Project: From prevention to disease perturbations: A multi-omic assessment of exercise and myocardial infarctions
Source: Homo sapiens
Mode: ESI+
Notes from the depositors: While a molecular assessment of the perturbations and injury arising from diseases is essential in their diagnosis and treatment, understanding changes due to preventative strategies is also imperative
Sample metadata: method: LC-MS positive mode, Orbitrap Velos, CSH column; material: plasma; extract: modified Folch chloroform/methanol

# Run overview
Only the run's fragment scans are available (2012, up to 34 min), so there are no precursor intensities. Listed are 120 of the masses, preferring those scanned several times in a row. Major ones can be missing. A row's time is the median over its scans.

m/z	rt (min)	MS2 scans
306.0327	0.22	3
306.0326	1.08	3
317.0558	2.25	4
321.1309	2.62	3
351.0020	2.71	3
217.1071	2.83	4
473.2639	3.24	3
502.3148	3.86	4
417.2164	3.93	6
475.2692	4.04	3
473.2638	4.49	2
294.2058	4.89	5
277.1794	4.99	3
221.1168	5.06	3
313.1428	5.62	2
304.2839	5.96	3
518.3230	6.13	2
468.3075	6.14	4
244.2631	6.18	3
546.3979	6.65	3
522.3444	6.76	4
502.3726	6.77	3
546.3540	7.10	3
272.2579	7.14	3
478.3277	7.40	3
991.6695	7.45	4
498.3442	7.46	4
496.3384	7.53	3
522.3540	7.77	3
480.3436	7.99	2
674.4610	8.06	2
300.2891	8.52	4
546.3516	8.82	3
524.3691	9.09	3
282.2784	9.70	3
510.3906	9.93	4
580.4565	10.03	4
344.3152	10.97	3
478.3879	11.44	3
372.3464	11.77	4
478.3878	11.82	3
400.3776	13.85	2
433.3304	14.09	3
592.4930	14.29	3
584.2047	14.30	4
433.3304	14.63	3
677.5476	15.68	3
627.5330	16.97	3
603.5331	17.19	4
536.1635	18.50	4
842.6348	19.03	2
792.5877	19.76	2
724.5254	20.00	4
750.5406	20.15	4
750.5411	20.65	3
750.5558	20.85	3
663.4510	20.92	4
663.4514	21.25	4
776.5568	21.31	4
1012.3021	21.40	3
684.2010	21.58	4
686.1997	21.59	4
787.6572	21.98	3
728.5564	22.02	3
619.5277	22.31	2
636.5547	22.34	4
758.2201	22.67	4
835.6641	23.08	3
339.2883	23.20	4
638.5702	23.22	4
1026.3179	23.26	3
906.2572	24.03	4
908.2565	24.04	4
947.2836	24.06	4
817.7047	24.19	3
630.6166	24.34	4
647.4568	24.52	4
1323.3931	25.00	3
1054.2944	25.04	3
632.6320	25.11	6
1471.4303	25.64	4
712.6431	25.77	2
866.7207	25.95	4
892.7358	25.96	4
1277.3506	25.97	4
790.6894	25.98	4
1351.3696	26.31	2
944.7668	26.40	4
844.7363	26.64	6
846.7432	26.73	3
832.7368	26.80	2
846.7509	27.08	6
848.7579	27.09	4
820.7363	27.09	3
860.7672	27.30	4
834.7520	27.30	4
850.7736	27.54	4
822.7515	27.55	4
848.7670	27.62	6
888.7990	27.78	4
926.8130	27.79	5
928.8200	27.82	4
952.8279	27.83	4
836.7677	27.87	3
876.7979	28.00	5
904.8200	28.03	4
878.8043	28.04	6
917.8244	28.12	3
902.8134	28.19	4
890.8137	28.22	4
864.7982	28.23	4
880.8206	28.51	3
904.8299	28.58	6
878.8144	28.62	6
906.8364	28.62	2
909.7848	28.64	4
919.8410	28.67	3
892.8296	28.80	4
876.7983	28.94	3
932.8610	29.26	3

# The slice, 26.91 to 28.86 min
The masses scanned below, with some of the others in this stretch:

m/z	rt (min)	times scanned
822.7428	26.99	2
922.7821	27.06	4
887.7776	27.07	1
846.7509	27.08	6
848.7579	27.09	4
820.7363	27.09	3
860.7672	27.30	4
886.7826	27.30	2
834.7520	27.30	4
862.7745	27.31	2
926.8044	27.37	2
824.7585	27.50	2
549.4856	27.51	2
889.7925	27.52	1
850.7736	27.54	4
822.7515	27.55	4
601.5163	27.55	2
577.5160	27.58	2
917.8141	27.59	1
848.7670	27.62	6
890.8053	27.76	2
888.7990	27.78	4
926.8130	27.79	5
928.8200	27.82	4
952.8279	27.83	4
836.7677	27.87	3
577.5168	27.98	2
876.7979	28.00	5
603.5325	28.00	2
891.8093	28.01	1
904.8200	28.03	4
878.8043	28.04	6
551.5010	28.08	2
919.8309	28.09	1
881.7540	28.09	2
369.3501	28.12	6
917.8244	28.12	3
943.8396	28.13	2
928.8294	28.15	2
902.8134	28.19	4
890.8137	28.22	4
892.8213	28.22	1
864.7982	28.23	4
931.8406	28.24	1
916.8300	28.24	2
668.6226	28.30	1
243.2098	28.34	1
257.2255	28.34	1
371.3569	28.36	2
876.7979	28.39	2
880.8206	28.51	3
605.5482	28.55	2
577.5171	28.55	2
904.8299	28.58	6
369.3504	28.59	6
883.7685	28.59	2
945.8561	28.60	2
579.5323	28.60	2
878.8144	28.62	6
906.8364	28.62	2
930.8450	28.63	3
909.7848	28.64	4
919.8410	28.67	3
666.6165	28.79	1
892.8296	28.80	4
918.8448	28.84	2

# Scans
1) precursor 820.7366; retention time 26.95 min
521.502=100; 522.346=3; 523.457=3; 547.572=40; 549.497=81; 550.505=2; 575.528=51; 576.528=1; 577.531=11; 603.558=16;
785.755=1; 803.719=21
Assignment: Best ion formula, uncertain: C51H98NO6+.

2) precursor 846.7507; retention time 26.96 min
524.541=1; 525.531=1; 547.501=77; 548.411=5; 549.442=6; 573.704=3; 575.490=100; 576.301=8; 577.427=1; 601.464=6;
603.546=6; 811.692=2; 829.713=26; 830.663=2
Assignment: Best ion formula, uncertain: C53H100NO6+. This scan alone may not settle the call.

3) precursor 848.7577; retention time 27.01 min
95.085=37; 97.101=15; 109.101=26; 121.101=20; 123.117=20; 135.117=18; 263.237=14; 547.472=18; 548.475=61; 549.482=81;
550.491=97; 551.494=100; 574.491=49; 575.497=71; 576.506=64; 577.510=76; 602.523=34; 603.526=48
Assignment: Composition C53H100NO6+; not identified further. The selected precursor is its M+2 isotope peak.

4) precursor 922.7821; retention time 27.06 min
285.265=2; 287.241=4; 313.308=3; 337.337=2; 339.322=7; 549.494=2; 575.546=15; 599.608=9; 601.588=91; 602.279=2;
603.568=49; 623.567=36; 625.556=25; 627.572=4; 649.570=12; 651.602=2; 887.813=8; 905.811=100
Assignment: Best ion formula, uncertain: C59H104NO6+. This scan alone may not settle the call.

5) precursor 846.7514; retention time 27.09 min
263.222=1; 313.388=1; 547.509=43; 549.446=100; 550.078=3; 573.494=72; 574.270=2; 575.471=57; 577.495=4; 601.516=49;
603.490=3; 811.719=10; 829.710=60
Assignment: Composition C53H100NO6+; not identified further.

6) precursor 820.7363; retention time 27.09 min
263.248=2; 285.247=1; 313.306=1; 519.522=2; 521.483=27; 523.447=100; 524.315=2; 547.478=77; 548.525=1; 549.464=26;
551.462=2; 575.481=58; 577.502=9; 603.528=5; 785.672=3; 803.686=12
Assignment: Best ion formula, uncertain: C51H98NO6+. This scan alone may not settle the call. Some main peaks are unassigned, so the spectrum may be mixed.

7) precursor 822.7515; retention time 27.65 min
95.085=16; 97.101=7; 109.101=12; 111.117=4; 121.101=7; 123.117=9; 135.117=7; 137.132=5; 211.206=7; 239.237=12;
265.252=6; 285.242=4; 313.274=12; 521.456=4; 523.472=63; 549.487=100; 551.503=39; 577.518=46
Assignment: triacylglycerol; TG 48:1; C51H96O6; [M+NH4]+. Sum composition; the individual chains are not resolved.
Peaks: 95.085 = C7H11+; 97.101 = C7H13+; 109.101 = C8H13+; 121.101 = C9H13+; 123.117 = C9H15+; 135.117 = C10H15+; 137.132 = C10H17+; 211.206 = C14H27O+; 239.237 = C16H31O+; 265.252 = C18H33O+; 313.274 = C19H37O3+; 521.456 = C33H61O4+; 523.472 = C33H63O4+; 549.487 = C35H65O4+; 551.503 = C35H67O4+; 577.518 = C37H69O4+

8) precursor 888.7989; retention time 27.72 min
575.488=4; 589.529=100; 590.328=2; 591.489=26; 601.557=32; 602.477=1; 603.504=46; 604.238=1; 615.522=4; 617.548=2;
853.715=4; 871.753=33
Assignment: Composition C56H106NO6+; not identified further.
Peaks: 601.557 = C40H73O3+

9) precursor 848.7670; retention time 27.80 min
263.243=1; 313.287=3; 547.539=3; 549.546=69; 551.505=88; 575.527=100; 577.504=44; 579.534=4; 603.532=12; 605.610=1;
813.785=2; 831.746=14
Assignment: Best ion formula, uncertain: C53H102NO6+.
Peaks: 551.505 = C35H67O4+; 575.527 = C37H69NO3+•; 577.504 = C36H67NO4+•; 579.534 = C37H71O4+; 603.532 = C39H71O4+; 831.746 = C53H99O6+

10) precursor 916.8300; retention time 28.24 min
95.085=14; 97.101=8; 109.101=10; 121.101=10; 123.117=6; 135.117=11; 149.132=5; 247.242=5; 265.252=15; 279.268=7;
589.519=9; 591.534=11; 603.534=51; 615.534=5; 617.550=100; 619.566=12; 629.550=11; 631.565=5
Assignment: Lipid: TG 55:3 (C58H106O6, [M+NH4]+).
Peaks: 95.085 = C7H11+; 97.101 = C7H13+; 109.101 = C8H13+; 121.101 = C9H13+; 123.117 = C9H15+; 135.117 = C10H15+; 149.132 = C11H17+; 247.242 = C18H31+; 265.252 = C18H33O+; 279.268 = C19H35O+; 589.519 = C38H69O4+; 591.534 = C38H71O4+; 603.534 = C39H71O4+; 615.534 = C40H71O4+; 617.550 = C40H73O4+; 619.566 = C40H75O4+; 629.550 = C41H73O4+; 631.565 = C41H75O4+

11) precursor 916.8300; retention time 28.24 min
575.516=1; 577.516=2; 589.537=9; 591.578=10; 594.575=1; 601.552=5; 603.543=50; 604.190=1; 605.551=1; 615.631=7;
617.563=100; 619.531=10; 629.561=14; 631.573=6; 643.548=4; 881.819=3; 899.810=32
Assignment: Best ion formula, uncertain: C58H110NO6+. This scan alone may not settle the call.

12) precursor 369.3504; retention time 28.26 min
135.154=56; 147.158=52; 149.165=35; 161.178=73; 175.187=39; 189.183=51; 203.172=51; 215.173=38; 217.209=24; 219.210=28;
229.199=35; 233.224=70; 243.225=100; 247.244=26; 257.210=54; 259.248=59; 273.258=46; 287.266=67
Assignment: Best ion formula, uncertain: C27H45+. This scan alone may not settle the call. Some main peaks are unassigned, so the spectrum may be mixed.

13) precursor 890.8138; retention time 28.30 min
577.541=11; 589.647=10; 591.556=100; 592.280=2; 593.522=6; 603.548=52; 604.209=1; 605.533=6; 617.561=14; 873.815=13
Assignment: Best ion formula, uncertain: C56H108NO6+.
Peaks: 873.815 = C56H107NO5+•

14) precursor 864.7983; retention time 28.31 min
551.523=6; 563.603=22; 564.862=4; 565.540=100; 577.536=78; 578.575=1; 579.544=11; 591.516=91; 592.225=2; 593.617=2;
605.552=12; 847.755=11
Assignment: Composition C54H106NO6+; not identified further.

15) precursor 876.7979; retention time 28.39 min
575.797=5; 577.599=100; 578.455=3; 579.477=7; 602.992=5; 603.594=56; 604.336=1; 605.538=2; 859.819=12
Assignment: Best ion formula, uncertain: C55H106NO6+. This scan alone may not settle the call.

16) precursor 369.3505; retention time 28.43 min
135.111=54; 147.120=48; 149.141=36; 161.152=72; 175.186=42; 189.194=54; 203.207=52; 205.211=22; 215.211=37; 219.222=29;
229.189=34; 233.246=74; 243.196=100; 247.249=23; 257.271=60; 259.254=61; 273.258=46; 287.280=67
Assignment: Best ion formula, uncertain: C27H45+. This scan alone may not settle the call. Some main peaks are unassigned, so the spectrum may be mixed.

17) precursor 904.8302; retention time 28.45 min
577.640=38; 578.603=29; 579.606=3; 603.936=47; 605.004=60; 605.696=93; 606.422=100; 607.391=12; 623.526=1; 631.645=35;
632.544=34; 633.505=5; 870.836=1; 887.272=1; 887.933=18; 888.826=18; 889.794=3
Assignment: Best ion formula, uncertain: C57H110NO6+. Some main peaks are unassigned, so the spectrum may be mixed.

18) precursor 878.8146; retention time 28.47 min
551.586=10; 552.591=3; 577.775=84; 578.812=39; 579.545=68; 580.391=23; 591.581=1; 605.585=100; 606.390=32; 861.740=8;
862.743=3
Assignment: Best ion formula, uncertain: C55H108NO6+. This scan alone may not settle the call.

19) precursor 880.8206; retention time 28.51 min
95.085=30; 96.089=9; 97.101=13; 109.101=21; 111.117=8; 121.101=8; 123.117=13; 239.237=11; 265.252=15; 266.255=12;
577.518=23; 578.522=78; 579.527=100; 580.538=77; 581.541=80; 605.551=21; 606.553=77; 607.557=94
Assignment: Composition C55H108NO6+; not identified further. The selected precursor is its M+2 isotope peak.

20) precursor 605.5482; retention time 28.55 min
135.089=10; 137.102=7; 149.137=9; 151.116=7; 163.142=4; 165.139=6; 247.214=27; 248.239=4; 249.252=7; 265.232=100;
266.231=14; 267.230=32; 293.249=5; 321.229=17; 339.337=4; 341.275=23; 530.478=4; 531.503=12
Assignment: Best ion formula, uncertain: C39H73O4+. This scan alone may not settle the call. Some main peaks are unassigned, so the spectrum may be mixed.

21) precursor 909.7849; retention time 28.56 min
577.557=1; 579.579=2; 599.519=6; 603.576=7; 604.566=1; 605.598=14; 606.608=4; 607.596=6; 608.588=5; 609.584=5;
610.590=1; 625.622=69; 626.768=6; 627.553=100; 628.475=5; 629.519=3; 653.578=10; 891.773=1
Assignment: Ion C57H106NaO6+, likely [M+Na]+ of C57H106O6; structure open. Likely class: Glycerolipids. This scan alone may not settle the call.
Peaks: 627.553 = C38H75O6+

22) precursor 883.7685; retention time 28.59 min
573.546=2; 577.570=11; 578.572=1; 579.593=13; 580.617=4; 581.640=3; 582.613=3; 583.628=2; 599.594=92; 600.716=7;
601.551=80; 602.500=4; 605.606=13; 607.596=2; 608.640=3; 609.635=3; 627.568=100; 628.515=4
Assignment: Ion C55H104NaO6+, likely [M+Na]+ of C55H104O6; structure open. Likely class: Glycerolipids. This scan alone may not settle the call.
Peaks: 601.551 = C38H74NaO3+

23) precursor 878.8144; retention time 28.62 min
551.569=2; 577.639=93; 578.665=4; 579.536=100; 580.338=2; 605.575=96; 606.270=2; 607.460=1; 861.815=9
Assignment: Elutes with scan 22, and the two masses fit one molecule, C55H104O6, as [M+Na]+ there and [M+NH4]+ here. That would make the ion C55H108NO6+.
Peaks: 579.536 = C37H71O4+

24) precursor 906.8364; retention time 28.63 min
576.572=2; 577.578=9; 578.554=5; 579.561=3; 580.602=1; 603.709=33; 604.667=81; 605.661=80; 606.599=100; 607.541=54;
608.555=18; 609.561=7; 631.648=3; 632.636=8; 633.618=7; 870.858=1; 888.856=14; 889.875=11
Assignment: Best ion formula, uncertain: C57H110NO6+. The selected precursor is its M+2 isotope peak.

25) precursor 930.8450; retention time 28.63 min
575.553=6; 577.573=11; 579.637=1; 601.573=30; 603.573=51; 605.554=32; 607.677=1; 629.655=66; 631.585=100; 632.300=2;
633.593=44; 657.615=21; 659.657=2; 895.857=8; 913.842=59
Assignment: Best ion formula, uncertain: C59H112NO6+.

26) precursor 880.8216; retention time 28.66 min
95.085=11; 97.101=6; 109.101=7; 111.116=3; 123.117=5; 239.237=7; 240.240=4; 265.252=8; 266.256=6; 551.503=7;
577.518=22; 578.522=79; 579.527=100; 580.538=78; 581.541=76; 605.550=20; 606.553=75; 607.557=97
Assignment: Composition C55H108NO6+; not identified further. The selected precursor is its M+2 isotope peak.

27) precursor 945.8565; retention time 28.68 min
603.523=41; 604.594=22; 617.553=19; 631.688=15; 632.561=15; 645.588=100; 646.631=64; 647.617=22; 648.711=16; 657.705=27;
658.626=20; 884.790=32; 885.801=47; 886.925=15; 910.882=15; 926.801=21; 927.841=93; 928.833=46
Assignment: Best ion formula, uncertain: C59H113N2O6+. Another ion of the same compound would help confirm this.
Peaks: 603.523 = C38H69NO4+•; 631.688 = C43H87N2+; 632.561 = C40H74NO4+; 658.626 = C44H82O3+•; 884.790 = C56H104N2O5+•; 885.801 = C56H105N2O5+; 928.833 = C59H110NO6+

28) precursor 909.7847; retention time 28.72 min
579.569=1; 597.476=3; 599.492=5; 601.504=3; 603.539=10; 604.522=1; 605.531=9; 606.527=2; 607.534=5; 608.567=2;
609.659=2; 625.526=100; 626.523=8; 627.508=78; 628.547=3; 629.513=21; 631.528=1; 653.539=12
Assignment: Best ion formula, uncertain: C57H106NaO6+. Some main peaks are unassigned, so the spectrum may be mixed.

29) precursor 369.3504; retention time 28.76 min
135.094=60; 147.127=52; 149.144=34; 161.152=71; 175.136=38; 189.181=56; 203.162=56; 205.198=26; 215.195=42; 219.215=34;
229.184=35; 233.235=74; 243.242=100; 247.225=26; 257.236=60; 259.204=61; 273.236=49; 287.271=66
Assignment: Best ion formula, uncertain: C27H45+. This scan alone may not settle the call. Some main peaks are unassigned, so the spectrum may be mixed.

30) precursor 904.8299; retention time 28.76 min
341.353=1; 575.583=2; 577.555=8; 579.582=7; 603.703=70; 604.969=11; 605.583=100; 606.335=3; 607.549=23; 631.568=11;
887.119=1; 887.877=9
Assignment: Appears at about the same time as scan 21, and together they fit one molecule, C57H106O6, as [M+Na]+ there and [M+NH4]+ here. So this ion is probably C57H110NO6+.

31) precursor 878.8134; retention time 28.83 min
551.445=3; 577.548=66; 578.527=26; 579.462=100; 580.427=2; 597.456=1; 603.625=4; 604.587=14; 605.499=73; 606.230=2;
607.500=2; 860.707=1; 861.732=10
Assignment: This mass peaks at the same time as that of scan 22, and the two masses fit one molecule, C55H104O6, as [M+Na]+ there and [M+NH4]+ here. That would make the ion C55H108NO6+.

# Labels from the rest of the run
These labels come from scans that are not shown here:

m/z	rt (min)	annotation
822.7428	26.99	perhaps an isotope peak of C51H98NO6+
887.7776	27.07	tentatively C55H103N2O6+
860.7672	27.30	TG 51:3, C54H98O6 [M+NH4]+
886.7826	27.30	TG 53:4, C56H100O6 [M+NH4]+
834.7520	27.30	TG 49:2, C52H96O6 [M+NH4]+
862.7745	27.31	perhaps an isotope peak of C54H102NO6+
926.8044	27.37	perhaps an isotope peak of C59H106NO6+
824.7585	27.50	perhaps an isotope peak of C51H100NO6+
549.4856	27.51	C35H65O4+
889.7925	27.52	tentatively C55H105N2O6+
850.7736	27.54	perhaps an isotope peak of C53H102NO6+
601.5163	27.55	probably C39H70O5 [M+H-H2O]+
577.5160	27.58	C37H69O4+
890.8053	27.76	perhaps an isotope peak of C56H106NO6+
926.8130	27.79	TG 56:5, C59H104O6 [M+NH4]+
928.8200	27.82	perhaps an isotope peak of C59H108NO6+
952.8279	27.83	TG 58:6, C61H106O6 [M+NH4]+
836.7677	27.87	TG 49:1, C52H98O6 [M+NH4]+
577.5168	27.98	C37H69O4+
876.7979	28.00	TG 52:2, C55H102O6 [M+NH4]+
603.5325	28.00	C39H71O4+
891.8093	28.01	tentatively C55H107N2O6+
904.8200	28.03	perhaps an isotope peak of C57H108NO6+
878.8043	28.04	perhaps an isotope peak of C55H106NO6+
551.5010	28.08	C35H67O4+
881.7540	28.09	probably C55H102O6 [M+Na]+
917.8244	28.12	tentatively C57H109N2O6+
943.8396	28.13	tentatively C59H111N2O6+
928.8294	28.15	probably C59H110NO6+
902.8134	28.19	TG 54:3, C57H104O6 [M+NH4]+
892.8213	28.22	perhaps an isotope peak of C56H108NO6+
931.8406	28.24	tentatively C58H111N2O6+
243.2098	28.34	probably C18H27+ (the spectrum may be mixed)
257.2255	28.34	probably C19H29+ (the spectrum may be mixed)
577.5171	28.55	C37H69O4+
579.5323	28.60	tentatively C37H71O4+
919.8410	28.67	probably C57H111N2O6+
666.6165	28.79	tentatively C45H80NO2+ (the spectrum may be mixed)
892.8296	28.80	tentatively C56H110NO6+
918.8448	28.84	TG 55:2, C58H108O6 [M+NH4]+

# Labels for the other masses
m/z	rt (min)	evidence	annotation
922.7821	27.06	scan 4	tentatively C59H104NO6+
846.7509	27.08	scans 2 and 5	tentatively C53H100NO6+
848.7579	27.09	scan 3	perhaps an isotope peak of C53H100NO6+
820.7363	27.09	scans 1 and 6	tentatively C51H98NO6+
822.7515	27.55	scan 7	TG 48:1, C51H96O6 [M+NH4]+
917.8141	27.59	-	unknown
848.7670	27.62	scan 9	tentatively C53H102NO6+
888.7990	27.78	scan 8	C56H106NO6+
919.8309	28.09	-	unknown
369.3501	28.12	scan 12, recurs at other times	tentatively C27H45+ (the spectrum may be mixed) (perhaps background, or a peak's tail)
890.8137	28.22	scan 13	tentatively C56H108NO6+
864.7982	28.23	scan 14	probably C54H106NO6+
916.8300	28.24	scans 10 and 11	TG 55:3, C58H106O6 [M+NH4]+
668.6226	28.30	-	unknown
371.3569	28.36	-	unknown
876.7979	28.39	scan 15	tentatively C55H106NO6+
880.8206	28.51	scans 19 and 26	perhaps an isotope peak of C55H108NO6+
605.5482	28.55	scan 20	tentatively C39H73O4+ (the spectrum may be mixed)
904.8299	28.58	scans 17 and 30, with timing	probably [M+NH4]+ of the molecule that gives 909.7848 (C57H106O6)
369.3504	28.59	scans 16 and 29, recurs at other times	tentatively C27H45+ (the spectrum may be mixed) (perhaps background, or a peak's tail)
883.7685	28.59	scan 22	probably C55H104O6 [M+Na]+
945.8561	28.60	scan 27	tentatively C59H113N2O6+
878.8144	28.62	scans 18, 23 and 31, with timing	probably [M+NH4]+ of the molecule that gives 883.7685 (C55H104O6)
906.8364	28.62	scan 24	perhaps an isotope peak of C57H110NO6+
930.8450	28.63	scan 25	tentatively C59H112NO6+
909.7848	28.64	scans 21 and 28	probably C57H106O6 [M+Na]+

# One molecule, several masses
- At 28.59 min, 2 masses probably come from one molecule, C55H104O6: 883.7685 [M+Na]+ and 878.8144 [M+NH4]+.
- At 28.64 min, 2 masses probably come from one molecule, C57H106O6: 909.7848 [M+Na]+ and 904.8299 [M+NH4]+.